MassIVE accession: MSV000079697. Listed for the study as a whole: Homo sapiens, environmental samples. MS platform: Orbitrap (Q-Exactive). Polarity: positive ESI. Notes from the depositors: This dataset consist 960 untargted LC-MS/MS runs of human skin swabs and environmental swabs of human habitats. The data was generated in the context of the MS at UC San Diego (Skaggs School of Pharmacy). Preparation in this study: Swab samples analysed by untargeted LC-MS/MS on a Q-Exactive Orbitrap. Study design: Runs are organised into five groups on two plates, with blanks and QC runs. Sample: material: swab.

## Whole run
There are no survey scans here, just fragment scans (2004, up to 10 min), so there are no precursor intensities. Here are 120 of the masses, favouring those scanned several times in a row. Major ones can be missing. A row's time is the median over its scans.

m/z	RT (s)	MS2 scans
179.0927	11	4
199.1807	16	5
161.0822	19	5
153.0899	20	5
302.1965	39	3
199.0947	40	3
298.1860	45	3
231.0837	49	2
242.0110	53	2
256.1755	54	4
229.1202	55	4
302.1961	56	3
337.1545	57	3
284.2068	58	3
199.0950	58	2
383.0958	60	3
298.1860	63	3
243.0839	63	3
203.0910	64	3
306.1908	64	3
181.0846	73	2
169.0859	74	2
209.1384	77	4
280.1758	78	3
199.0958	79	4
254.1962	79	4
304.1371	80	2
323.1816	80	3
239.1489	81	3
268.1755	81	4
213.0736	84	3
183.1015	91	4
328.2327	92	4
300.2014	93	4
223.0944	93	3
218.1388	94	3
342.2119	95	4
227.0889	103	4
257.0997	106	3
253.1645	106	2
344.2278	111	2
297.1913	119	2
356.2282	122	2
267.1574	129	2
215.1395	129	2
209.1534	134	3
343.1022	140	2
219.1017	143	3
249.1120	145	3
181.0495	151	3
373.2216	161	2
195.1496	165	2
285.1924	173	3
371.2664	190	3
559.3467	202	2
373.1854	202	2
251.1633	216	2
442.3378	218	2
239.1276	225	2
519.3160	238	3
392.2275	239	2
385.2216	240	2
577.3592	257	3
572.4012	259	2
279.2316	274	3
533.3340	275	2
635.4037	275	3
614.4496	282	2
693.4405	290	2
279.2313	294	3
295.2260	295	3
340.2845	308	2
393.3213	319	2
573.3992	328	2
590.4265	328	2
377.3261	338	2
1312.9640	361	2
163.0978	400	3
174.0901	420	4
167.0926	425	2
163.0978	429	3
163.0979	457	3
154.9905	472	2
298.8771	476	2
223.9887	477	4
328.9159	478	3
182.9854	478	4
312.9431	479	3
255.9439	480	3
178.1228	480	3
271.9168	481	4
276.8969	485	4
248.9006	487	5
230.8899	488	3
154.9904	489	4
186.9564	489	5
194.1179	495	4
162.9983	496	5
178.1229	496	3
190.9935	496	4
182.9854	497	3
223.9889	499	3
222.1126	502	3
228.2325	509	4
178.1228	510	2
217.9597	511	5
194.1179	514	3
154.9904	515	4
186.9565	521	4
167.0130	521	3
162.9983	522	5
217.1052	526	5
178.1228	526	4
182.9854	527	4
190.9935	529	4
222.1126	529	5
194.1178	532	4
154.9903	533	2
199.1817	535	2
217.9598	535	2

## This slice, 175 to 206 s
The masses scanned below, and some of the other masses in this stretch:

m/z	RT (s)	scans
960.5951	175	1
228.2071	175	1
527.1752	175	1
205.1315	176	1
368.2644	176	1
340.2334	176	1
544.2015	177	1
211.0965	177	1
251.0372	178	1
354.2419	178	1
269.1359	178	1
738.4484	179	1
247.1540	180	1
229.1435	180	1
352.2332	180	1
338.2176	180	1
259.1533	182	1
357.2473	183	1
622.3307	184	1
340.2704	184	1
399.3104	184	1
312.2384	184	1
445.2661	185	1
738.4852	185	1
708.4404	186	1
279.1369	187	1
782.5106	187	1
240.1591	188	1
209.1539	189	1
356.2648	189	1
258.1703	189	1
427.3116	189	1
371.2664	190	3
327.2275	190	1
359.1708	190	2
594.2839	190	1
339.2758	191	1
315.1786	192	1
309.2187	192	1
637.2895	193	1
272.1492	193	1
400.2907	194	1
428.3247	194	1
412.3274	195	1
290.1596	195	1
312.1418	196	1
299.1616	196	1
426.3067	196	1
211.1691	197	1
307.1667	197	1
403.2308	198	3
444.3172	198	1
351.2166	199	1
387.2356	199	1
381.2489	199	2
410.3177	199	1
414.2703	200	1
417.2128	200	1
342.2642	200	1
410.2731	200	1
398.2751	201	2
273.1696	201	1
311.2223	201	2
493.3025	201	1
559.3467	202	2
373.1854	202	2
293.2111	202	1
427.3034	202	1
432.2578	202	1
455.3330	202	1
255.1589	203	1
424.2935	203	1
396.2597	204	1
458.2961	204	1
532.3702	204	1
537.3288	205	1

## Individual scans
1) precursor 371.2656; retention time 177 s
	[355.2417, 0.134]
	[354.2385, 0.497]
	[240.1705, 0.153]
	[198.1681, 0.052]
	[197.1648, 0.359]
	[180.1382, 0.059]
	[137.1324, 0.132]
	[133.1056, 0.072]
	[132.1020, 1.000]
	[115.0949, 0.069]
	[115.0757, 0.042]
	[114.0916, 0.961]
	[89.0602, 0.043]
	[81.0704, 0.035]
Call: Ion C18H35N4O4+, likely [M+H]+ of C18H34N4O4; structure open.
Peak formulas, by exact mass: m/z 354.2385 C18H32N3O4+ (loss of NH3) | m/z 240.1705 C12H22N3O2+ | m/z 197.1648 C11H21N2O+ | m/z 180.1382 C11H18NO+ | m/z 137.1324 C10H17+ | m/z 132.1020 C6H14NO2+ | m/z 115.0757 C6H11O2+ | m/z 114.0916 C6H12NO+

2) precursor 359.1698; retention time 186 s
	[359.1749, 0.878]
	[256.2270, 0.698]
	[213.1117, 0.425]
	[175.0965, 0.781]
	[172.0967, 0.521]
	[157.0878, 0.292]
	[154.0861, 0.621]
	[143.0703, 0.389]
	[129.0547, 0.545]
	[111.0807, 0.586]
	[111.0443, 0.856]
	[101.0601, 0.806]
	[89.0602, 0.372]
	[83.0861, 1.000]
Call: Precursor loses C6H10O4 to 213.1117. Low-mass fragments fit 89.0602 C4H9O2+, 83.0861 C6H11+. No formula scored well. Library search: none.

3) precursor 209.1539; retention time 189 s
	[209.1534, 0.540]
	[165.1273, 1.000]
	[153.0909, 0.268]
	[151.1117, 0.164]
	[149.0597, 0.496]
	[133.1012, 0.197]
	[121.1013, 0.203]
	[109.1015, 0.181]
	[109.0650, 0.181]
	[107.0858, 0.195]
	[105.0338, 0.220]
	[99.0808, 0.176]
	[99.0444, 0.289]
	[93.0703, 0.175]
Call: Ion C13H21O2+, likely [M+H]+ of C13H20O2; structure open.
Peak formulas, by exact mass: m/z 209.1534 precursor | m/z 165.1273 C11H17O+ (loss of C2H4O) | m/z 153.0909 C9H13O2+ (loss of C4H8) | m/z 151.1117 C10H15O+ (loss of C3H6O) | m/z 121.1013 C9H13+ (loss of C4H8O2) | m/z 109.1015 C8H13+ | m/z 109.0650 C7H9O+ | m/z 107.0858 C8H11+ | m/z 105.0338 C7H5O+ | m/z 99.0808 C6H11O+ | m/z 99.0444 C5H7O2+ | m/z 93.0703 C7H9+

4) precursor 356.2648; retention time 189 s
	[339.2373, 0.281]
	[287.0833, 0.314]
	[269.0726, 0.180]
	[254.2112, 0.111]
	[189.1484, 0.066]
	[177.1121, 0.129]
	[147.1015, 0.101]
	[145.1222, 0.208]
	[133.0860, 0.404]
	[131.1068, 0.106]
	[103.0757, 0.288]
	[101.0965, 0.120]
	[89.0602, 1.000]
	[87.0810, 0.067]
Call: Ion formula probably C16H38NO7+.
Peak formulas, by exact mass: m/z 339.2373 C16H35O7+ (loss of NH3) | m/z 254.2112 C15H28NO2+ | m/z 189.1484 C10H21O3+ | m/z 147.1015 C7H15O3+ | m/z 145.1222 C8H17O2+ | m/z 131.1068 C7H15O2+ | m/z 103.0757 C5H11O2+ | m/z 101.0965 C6H13O+ | m/z 89.0602 C4H9O2+ | m/z 87.0810 C5H11O+
Candidates for C16H34O7 [M+NH4]+, with the chance of each: CCCCOCCOCCOCCOCCOCCOCCO: 0.24 | something else: 0.76

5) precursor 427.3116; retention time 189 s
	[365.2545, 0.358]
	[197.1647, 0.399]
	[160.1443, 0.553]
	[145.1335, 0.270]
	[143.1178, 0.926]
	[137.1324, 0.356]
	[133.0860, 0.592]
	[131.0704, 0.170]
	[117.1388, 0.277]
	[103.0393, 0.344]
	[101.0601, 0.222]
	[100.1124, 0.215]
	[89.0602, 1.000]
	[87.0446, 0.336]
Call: Low-mass fragments fit 160.1443 C7H18N3O+, 137.1324 C10H17+, 117.1388 C6H17N2+, 103.0393 C4H7O3+, 101.0601 C5H9O2+, 100.1124 C6H14N+, 89.0602 C4H9O2+, 87.0446 C4H7O2+. No formula scored well. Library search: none.

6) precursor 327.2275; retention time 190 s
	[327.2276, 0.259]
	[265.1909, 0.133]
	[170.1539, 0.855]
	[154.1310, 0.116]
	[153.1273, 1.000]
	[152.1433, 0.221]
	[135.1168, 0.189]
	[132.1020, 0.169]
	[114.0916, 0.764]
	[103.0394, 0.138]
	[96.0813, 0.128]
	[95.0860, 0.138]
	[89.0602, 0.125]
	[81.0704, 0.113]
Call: Formula only (level 4): ion C17H31N2O4+; adduct uncertain.
Peak formulas, by exact mass: m/z 327.2276 precursor | m/z 265.1909 C15H25N2O2+ (loss of C2H6O2) | m/z 170.1539 C10H20NO+ | m/z 153.1273 C10H17O+ | m/z 152.1433 C10H18N+ | m/z 135.1168 C10H15+ | m/z 132.1020 C6H14NO2+ | m/z 114.0916 C6H12NO+ | m/z 103.0394 C4H7O3+ | m/z 96.0813 C6H10N+ | m/z 95.0860 C7H11+ | m/z 81.0704 C6H9+

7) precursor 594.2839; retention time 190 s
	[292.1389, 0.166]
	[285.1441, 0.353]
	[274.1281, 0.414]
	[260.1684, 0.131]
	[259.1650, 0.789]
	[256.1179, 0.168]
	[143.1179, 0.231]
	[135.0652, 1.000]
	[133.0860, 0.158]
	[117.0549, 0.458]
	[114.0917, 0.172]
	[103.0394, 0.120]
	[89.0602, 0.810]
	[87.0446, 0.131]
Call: Low-mass fragments fit 117.0549 C5H9O3+, 103.0394 C4H7O3+, 89.0602 C4H9O2+, 87.0446 C4H7O2+. No formula scored well. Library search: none.

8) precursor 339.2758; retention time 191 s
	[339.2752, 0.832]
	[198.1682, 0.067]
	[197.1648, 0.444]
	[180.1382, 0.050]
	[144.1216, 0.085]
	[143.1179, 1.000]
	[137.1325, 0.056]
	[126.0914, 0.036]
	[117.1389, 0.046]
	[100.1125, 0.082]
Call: Ion C18H35N4O2+, likely [M+H]+ of C18H34N4O2; structure open.
Peak formulas, by exact mass: m/z 339.2752 precursor | m/z 197.1648 C11H21N2O+ | m/z 180.1382 C11H18NO+ | m/z 143.1179 C7H15N2O+ | m/z 137.1325 C10H17+ | m/z 117.1389 C6H17N2+ | m/z 100.1125 C6H14N+
Candidates for C18H34N4O2 [M+H]+, with the chance of each: CC1(C)CC(N=C=O)CC(C)(CNC(=O)NCCCCCCN)C1 (in silico): 0.19 | something else: 0.81

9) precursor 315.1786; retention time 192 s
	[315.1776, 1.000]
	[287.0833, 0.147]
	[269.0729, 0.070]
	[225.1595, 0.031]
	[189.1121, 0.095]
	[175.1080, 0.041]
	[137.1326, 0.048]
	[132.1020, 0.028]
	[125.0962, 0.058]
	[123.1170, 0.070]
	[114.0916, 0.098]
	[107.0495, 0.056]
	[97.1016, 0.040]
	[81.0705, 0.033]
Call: Low-mass fragments fit 137.1326 C10H17+, 123.1170 C9H15+, 107.0495 C7H7O+, 97.1016 C7H13+, 81.0705 C6H9+. No formula scored well. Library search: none.

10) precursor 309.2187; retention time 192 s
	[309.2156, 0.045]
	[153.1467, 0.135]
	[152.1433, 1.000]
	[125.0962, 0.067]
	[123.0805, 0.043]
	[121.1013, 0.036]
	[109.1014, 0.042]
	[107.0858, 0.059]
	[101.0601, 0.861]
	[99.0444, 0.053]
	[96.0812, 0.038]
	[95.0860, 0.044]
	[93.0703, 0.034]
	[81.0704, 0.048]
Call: Low-mass fragments fit 152.1433 C10H18N+, 107.0858 C8H11+, 99.0444 C5H7O2+. Candidate ion formulas, none certain: C17H29N2O3+, score 0.12. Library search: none.

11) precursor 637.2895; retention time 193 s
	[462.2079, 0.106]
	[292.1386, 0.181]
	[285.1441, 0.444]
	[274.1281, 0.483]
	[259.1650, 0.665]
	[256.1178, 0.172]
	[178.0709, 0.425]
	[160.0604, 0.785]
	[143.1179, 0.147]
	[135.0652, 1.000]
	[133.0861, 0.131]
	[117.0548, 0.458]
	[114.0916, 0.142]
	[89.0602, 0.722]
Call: Low-mass fragments fit 117.0548 C5H9O3+, 89.0602 C4H9O2+. No formula scored well. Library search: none.

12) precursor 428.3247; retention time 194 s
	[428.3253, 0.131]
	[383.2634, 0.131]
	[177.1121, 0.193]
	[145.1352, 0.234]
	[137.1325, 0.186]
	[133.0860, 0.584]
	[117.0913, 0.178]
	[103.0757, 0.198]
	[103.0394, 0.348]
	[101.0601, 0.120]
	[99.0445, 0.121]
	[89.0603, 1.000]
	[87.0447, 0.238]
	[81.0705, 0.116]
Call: Low-mass fragments fit 137.1325 C10H17+, 103.0394 C4H7O3+, 101.0601 C5H9O2+, 99.0445 C5H7O2+, 89.0603 C4H9O2+, 87.0447 C4H7O2+, 81.0705 C6H9+. No formula scored well. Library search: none.

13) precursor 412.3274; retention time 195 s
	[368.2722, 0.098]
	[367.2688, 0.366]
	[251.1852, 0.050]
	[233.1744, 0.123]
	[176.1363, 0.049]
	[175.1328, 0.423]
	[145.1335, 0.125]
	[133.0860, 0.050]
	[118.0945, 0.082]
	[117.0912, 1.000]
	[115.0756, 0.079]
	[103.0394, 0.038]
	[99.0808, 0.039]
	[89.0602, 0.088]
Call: Ion formula probably C20H46NO7+.
Peak formulas, by exact mass: m/z 367.2688 C18H39O7+ (loss of C2H7N) | m/z 251.1852 C12H27O5+ | m/z 175.1328 C9H19O3+ | m/z 117.0912 C6H13O2+ | m/z 115.0756 C6H11O2+ | m/z 89.0602 C4H9O2+
Candidates for C20H42O7 [M+NH4]+, with the chance of each: CCOCC(C)OCC(C)OCC(C)OCC(C)OCC(C)OCC(C)O: 0.21 | CCOC(C)COC(C)COC(C)COC(C)COC(C)COC(C)CO: 0.09 | something else: 0.70

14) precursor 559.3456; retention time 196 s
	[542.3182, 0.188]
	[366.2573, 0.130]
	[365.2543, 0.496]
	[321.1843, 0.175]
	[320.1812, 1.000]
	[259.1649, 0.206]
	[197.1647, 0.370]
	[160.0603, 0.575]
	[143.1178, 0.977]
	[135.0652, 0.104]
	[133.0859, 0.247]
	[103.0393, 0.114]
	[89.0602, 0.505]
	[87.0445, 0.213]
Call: Low-mass fragments fit 103.0393 C4H7O3+, 89.0602 C4H9O2+, 87.0445 C4H7O2+. Candidate ion formulas, none certain: C30H47N4O6+, score 0.16. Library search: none.

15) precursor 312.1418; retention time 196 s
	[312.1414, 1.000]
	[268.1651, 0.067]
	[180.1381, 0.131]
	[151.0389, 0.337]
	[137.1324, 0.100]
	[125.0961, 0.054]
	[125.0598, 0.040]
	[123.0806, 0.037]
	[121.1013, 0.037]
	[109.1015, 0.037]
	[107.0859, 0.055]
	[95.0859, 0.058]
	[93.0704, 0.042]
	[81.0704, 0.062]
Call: Low-mass fragments fit 121.1013 C9H13+, 109.1015 C8H13+, 107.0859 C8H11+, 95.0859 C7H11+, 93.0704 C7H9+, 81.0704 C6H9+. No formula scored well. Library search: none.

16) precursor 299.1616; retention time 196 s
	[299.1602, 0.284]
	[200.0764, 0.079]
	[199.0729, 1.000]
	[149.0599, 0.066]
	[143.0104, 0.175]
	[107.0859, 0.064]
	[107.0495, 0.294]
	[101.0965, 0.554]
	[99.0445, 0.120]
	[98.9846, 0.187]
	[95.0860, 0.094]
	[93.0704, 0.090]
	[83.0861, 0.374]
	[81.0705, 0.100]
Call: Tentatively Bis(2-butoxyethyl) hydrogen phosphate, CCCCOCCOP(=O)(O)OCCOCCCC (C12H27O6P, [M+H]+).
Peak formulas, by exact mass: m/z 299.1602 precursor | m/z 199.0729 C6H16O5P+ | m/z 149.0599 C9H9O2+ | m/z 143.0104 C2H8O5P+ | m/z 107.0859 C8H11+ | m/z 107.0495 C7H7O+ | m/z 101.0965 C6H13O+ | m/z 99.0445 C5H7O2+ | m/z 98.9846 H4O4P+ | m/z 95.0860 C7H11+ | m/z 93.0704 C7H9+ | m/z 83.0861 C6H11+ | m/z 81.0705 C6H9+
Candidates for C12H27O6P [M+H]+, with the chance of each: Bis(2-butoxyethyl) hydrogen phosphate, CCCCOCCOP(=O)(O)OCCOCCCC: 0.59 | something else: 0.41

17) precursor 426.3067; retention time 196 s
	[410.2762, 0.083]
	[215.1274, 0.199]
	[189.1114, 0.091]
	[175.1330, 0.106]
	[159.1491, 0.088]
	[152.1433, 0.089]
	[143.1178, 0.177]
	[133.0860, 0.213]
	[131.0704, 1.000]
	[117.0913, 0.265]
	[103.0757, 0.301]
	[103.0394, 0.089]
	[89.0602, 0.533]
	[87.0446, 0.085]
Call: Ion formula probably C20H44NO8+. This ion alone may not settle the call.
Peak formulas, by exact mass: m/z 410.2762 C19H40NO8+ (loss of CH4) | m/z 215.1274 C11H19O4+ | m/z 175.1330 C9H19O3+ | m/z 152.1433 C10H18N+ | m/z 131.0704 C6H11O3+ | m/z 117.0913 C6H13O2+ | m/z 103.0757 C5H11O2+ | m/z 103.0394 C4H7O3+ | m/z 89.0602 C4H9O2+ | m/z 87.0446 C4H7O2+

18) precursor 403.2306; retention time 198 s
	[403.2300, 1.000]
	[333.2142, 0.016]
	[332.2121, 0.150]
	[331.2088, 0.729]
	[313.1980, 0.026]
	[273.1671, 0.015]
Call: Ion C18H36NaO8+, likely [M+Na]+ of C18H36O8; structure open.
Peak formulas, by exact mass: m/z 403.2300 precursor | m/z 331.2088 C15H32NaO6+ (loss of C3H4O2)

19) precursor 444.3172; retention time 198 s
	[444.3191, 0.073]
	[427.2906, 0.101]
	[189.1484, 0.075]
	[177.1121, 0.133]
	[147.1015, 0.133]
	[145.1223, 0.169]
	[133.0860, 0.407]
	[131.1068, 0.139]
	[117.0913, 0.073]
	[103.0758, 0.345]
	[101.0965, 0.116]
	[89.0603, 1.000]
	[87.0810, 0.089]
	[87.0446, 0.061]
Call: Ion C20H46NO9+, likely [M+NH4]+ of C20H42O9; structure open. Class: Organooxygen compounds.
Peak formulas, by exact mass: m/z 444.3191 precursor | m/z 427.2906 C20H43O9+ (loss of NH3) | m/z 189.1484 C10H21O3+ | m/z 147.1015 C7H15O3+ | m/z 145.1223 C8H17O2+ | m/z 131.1068 C7H15O2+ | m/z 117.0913 C6H13O2+ | m/z 103.0758 C5H11O2+ | m/z 101.0965 C6H13O+ | m/z 89.0603 C4H9O2+ | m/z 87.0810 C5H11O+ | m/z 87.0446 C4H7O2+

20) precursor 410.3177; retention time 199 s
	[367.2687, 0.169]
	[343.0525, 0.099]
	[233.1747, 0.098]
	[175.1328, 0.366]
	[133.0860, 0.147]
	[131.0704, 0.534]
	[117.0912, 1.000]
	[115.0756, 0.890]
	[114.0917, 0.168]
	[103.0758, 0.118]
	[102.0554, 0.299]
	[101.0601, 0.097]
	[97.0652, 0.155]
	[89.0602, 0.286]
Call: Low-mass fragments fit 103.0758 C5H11O2+, 102.0554 C4H8NO2+, 101.0601 C5H9O2+, 97.0652 C6H9O+, 89.0602 C4H9O2+. No formula scored well. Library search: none.

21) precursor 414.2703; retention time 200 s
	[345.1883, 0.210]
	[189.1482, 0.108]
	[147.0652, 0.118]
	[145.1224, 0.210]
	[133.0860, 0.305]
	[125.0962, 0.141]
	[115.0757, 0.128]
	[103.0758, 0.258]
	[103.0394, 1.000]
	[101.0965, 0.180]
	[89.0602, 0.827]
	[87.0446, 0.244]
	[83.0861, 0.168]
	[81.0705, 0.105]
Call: Ion C18H40NO9+, likely [M+NH4]+ of C18H36O9; structure open.
Peak formulas, by exact mass: m/z 189.1482 C10H21O3+ | m/z 147.0652 C6H11O4+ | m/z 145.1224 C8H17O2+ | m/z 125.0962 C8H13O+ | m/z 115.0757 C6H11O2+ | m/z 103.0758 C5H11O2+ | m/z 103.0394 C4H7O3+ | m/z 101.0965 C6H13O+ | m/z 89.0602 C4H9O2+ | m/z 87.0446 C4H7O2+ | m/z 83.0861 C6H11+ | m/z 81.0705 C6H9+
Candidates for C18H36O9 [M+NH4]+, with the chance of each: CCCCOCCOCCOCCOCCOCCOCCOCC(=O)O: 0.47 | something else: 0.53

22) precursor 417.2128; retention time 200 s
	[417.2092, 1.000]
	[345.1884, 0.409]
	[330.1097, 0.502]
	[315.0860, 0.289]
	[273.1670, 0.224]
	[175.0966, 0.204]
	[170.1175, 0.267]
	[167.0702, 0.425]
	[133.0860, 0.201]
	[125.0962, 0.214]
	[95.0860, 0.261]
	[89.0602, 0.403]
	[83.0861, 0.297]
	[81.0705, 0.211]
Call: Low-mass fragments fit 95.0860 C7H11+, 89.0602 C4H9O2+, 83.0861 C6H11+, 81.0705 C6H9+. No formula scored well. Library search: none.

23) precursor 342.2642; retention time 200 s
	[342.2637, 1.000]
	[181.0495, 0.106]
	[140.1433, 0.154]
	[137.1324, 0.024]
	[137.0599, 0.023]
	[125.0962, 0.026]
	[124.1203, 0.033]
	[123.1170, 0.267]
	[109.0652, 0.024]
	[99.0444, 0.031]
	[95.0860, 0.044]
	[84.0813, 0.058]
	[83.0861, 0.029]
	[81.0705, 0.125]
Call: Ion formula probably C19H36NO4+.
Peak formulas, by exact mass: m/z 342.2637 precursor | m/z 140.1433 C9H18N+ | m/z 137.1324 C10H17+ | m/z 137.0599 C8H9O2+ | m/z 125.0962 C8H13O+ | m/z 123.1170 C9H15+ | m/z 109.0652 C7H9O+ | m/z 99.0444 C5H7O2+ | m/z 95.0860 C7H11+ | m/z 84.0813 C5H10N+ | m/z 83.0861 C6H11+ | m/z 81.0705 C6H9+

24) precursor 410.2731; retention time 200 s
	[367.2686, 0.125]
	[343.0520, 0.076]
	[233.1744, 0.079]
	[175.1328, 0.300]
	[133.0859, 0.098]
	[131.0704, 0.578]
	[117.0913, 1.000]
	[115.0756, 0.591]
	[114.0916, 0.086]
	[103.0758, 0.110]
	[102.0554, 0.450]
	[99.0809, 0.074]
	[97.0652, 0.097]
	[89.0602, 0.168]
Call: Precursor loses HNCO to 367.2686. Low-mass fragments fit 103.0758 C5H11O2+, 102.0554 C4H8NO2+, 99.0809 C6H11O+, 97.0652 C6H9O+, 89.0602 C4H9O2+. Candidate ion formulas, none certain: C23H40NO3S+, score 0.46; C19H40NO8+, score 0.20. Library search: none.

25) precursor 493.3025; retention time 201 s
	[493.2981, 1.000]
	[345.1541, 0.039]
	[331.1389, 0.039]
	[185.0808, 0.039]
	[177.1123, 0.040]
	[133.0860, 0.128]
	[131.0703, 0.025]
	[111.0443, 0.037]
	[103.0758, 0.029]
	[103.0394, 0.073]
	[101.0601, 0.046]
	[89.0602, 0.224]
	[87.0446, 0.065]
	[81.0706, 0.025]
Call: Low-mass fragments fit 103.0758 C5H11O2+, 103.0394 C4H7O3+, 101.0601 C5H9O2+, 89.0602 C4H9O2+, 87.0446 C4H7O2+, 81.0706 C6H9+. Candidate ion formulas, none certain: C24H45O10+, score 0.15. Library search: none.

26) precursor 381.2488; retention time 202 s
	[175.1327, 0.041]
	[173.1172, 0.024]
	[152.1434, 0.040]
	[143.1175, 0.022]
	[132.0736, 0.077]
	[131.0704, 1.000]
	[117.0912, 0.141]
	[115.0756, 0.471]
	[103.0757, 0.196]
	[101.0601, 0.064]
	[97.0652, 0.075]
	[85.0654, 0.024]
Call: Appears at about the same time as scan 18, and the two masses fit one molecule, C18H36O8, as [M+Na]+ there and [M+H]+ here. That would make the ion C18H37O8+.
Peak formulas, by exact mass: m/z 175.1327 C9H19O3+ | m/z 131.0704 C6H11O3+ | m/z 117.0912 C6H13O2+ | m/z 115.0756 C6H11O2+ | m/z 103.0757 C5H11O2+ | m/z 101.0601 C5H9O2+ | m/z 97.0652 C6H9O+

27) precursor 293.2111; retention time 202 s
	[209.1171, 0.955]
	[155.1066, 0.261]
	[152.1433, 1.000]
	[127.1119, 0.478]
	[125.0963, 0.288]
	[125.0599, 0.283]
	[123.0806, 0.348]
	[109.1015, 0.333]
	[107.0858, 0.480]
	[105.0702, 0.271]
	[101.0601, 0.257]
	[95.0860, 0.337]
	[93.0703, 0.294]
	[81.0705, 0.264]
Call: Ion formula C18H29O3+; adduct and structure open.
Peak formulas, by exact mass: m/z 209.1171 C12H17O3+ (loss of C6H12) | m/z 155.1066 C9H15O2+ | m/z 127.1119 C8H15O+ | m/z 125.0963 C8H13O+ | m/z 125.0599 C7H9O2+ | m/z 123.0806 C8H11O+ | m/z 109.1015 C8H13+ | m/z 107.0858 C8H11+ | m/z 105.0702 C8H9+ | m/z 101.0601 C5H9O2+ | m/z 95.0860 C7H11+ | m/z 93.0703 C7H9+ | m/z 81.0705 C6H9+

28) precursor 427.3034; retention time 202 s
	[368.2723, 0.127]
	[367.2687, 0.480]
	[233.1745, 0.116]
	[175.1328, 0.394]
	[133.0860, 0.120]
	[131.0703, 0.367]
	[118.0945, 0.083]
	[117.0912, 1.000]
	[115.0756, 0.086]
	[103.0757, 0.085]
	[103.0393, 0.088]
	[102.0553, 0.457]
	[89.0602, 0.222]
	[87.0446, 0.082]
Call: Low-mass fragments fit 103.0393 C4H7O3+, 102.0553 C4H8NO2+, 89.0602 C4H9O2+, 87.0446 C4H7O2+. No formula scored well. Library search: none.

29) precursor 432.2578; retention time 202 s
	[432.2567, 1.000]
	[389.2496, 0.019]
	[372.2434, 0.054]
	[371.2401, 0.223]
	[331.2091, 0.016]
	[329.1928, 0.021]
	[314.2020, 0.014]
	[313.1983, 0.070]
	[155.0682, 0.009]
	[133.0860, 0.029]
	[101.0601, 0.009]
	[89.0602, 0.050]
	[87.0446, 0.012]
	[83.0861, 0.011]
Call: Low-mass fragments fit 89.0602 C4H9O2+, 87.0446 C4H7O2+. No formula scored well. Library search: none.

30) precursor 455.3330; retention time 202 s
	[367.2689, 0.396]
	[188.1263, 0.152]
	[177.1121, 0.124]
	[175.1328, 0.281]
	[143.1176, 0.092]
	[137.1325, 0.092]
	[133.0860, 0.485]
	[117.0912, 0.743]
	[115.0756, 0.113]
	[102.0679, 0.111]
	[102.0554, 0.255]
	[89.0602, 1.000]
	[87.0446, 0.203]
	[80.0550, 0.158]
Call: Low-mass fragments fit 137.1325 C10H17+, 102.0554 C4H8NO2+, 89.0602 C4H9O2+, 87.0446 C4H7O2+. No formula scored well. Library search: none.

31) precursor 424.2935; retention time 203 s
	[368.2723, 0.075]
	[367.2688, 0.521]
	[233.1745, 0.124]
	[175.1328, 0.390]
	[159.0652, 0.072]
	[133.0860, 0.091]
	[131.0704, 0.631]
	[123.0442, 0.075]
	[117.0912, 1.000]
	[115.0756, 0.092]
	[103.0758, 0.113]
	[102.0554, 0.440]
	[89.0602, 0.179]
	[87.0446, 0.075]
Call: Low-mass fragments fit 103.0758 C5H11O2+, 102.0554 C4H8NO2+, 89.0602 C4H9O2+, 87.0446 C4H7O2+. No formula scored well. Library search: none.

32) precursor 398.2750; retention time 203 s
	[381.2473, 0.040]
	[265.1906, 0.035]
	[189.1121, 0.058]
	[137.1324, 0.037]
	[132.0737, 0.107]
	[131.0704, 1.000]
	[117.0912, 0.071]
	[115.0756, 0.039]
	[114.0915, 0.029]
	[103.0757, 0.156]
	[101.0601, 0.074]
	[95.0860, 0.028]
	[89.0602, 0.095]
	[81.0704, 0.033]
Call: Appears at about the same time as scan 18, and the two masses fit one molecule, C18H36O8, as [M+Na]+ there and [M+NH4]+ here. The ion is then C18H40NO8+.
Peak formulas, by exact mass: m/z 381.2473 C18H37O8+ (loss of NH3) | m/z 189.1121 C9H17O4+ | m/z 131.0704 C6H11O3+ | m/z 117.0912 C6H13O2+ | m/z 103.0757 C5H11O2+ | m/z 101.0601 C5H9O2+ | m/z 89.0602 C4H9O2+

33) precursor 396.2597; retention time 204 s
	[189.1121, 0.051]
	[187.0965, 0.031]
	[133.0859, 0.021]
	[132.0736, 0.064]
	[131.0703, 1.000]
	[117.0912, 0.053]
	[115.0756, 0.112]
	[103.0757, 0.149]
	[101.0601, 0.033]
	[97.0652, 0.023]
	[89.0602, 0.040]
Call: Ion formula probably C18H38NO8+.
Peak formulas, by exact mass: m/z 189.1121 C9H17O4+ | m/z 131.0703 C6H11O3+ | m/z 117.0912 C6H13O2+ | m/z 115.0756 C6H11O2+ | m/z 103.0757 C5H11O2+

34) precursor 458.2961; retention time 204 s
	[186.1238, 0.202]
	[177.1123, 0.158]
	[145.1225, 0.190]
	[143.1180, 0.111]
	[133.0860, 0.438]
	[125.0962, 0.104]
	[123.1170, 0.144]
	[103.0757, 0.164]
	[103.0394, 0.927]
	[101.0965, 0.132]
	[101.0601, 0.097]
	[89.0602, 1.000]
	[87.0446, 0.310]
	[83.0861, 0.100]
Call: Ion formula probably C20H44NO10+. The call may need more than this one scan.
Peak formulas, by exact mass: m/z 145.1225 C8H17O2+ | m/z 125.0962 C8H13O+ | m/z 123.1170 C9H15+ | m/z 103.0757 C5H11O2+ | m/z 103.0394 C4H7O3+ | m/z 101.0965 C6H13O+ | m/z 101.0601 C5H9O2+ | m/z 89.0602 C4H9O2+ | m/z 87.0446 C4H7O2+ | m/z 83.0861 C6H11+

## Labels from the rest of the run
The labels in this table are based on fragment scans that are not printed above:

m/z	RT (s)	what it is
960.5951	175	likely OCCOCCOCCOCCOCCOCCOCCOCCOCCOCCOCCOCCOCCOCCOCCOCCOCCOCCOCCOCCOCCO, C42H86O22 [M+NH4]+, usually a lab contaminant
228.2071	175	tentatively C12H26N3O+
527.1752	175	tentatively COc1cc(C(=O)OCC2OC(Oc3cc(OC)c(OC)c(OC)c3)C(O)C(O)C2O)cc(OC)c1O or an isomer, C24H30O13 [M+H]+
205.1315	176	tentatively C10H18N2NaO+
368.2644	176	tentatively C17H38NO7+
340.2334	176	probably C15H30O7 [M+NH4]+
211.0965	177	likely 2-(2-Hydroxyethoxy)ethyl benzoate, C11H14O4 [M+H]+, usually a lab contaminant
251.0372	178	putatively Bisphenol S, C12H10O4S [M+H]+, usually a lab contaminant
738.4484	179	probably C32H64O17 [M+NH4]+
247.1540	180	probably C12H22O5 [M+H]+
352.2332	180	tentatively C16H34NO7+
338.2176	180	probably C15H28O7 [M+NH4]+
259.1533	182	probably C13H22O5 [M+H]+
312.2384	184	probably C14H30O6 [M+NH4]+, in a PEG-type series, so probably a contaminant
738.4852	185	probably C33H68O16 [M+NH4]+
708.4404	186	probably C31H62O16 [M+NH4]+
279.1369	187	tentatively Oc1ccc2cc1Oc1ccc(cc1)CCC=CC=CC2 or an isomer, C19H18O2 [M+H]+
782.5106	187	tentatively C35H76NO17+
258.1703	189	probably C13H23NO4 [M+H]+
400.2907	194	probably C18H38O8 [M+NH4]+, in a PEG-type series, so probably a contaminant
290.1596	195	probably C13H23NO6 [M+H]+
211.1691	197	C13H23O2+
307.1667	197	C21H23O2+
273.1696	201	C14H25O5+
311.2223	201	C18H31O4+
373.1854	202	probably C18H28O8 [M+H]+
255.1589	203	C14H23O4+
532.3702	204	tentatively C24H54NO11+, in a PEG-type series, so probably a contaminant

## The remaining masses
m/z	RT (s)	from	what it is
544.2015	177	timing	probably [M+NH4]+ of the molecule that gives 527.1752 (C24H30O13)
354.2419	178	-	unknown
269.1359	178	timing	probably [M+Na]+ of the molecule that gives 247.1540 (C12H22O5)
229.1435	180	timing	probably [M+H-H2O]+ of the molecule that gives 247.1540 (C12H22O5)
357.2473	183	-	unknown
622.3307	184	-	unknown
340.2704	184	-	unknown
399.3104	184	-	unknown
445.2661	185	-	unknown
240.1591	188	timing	probably [M+H-H2O]+ of the molecule that gives 258.1703 (C13H23NO4)
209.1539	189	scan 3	probably C13H20O2 [M+H]+
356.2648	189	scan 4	tentatively C16H38NO7+, in a PEG-type series, so probably a contaminant
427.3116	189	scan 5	unknown
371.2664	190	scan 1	probably C18H34N4O4 [M+H]+
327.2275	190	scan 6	C17H31N2O4+
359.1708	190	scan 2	unknown
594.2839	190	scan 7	unknown
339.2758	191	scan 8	probably C18H34N4O2 [M+H]+
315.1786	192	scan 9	unknown
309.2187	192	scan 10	unknown
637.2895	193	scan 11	unknown
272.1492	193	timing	probably [M+H-H2O]+ of the molecule that gives 290.1596 (C13H23NO6)
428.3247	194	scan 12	unknown
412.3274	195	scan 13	tentatively C20H46NO7+
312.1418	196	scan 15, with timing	probably [M+Na]+ of the molecule that gives 290.1596 (C13H23NO6)
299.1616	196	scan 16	tentatively Bis(2-butoxyethyl) hydrogen phosphate, C12H27O6P [M+H]+, usually a lab contaminant
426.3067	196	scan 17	tentatively C20H44NO8+
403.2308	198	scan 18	probably C18H36O8 [M+Na]+
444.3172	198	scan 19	probably C20H42O9 [M+NH4]+, in a PEG-type series, so probably a contaminant
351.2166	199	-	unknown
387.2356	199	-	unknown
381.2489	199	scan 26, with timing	probably [M+H]+ of the molecule that gives 403.2308 (C18H36O8)
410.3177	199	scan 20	unknown
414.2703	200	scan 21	probably C18H36O9 [M+NH4]+
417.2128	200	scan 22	unknown
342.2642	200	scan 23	tentatively C19H36NO4+
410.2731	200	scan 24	unknown
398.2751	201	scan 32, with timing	probably [M+NH4]+ of the molecule that gives 403.2308 (C18H36O8)
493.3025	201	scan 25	unknown
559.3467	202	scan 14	unknown
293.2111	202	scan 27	C18H29O3+
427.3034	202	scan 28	unknown
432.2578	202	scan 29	unknown
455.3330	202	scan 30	unknown
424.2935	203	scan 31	unknown
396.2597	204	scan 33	tentatively C18H38NO8+
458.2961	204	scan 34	tentatively C20H44NO10+
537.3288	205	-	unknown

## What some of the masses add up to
- At 175 s, 2 masses probably come from one molecule, tentatively COc1cc(C(=O)OCC2OC(Oc3cc(OC)c(OC)c(OC)c3)C(O)C(O)C2O)cc(OC)c1O or an isomer (C24H30O13): 527.1752 [M+H]+ and 544.2015 [M+NH4]+.
- At 180 s, 3 masses probably come from one molecule, C12H22O5: 247.1540 [M+H]+, 269.1359 [M+Na]+ and 229.1435 [M+H-H2O]+.
- At 189 s, 2 masses probably come from one molecule, C13H23NO4: 258.1703 [M+H]+ and 240.1591 [M+H-H2O]+.
- At 195 s, 3 masses probably come from one molecule, C13H23NO6: 290.1596 [M+H]+, 312.1418 [M+Na]+ and 272.1492 [M+H-H2O]+.
- At 198 s, 3 masses probably come from one molecule, C18H36O8: 403.2308 [M+Na]+, 381.2489 [M+H]+ and 398.2751 [M+NH4]+.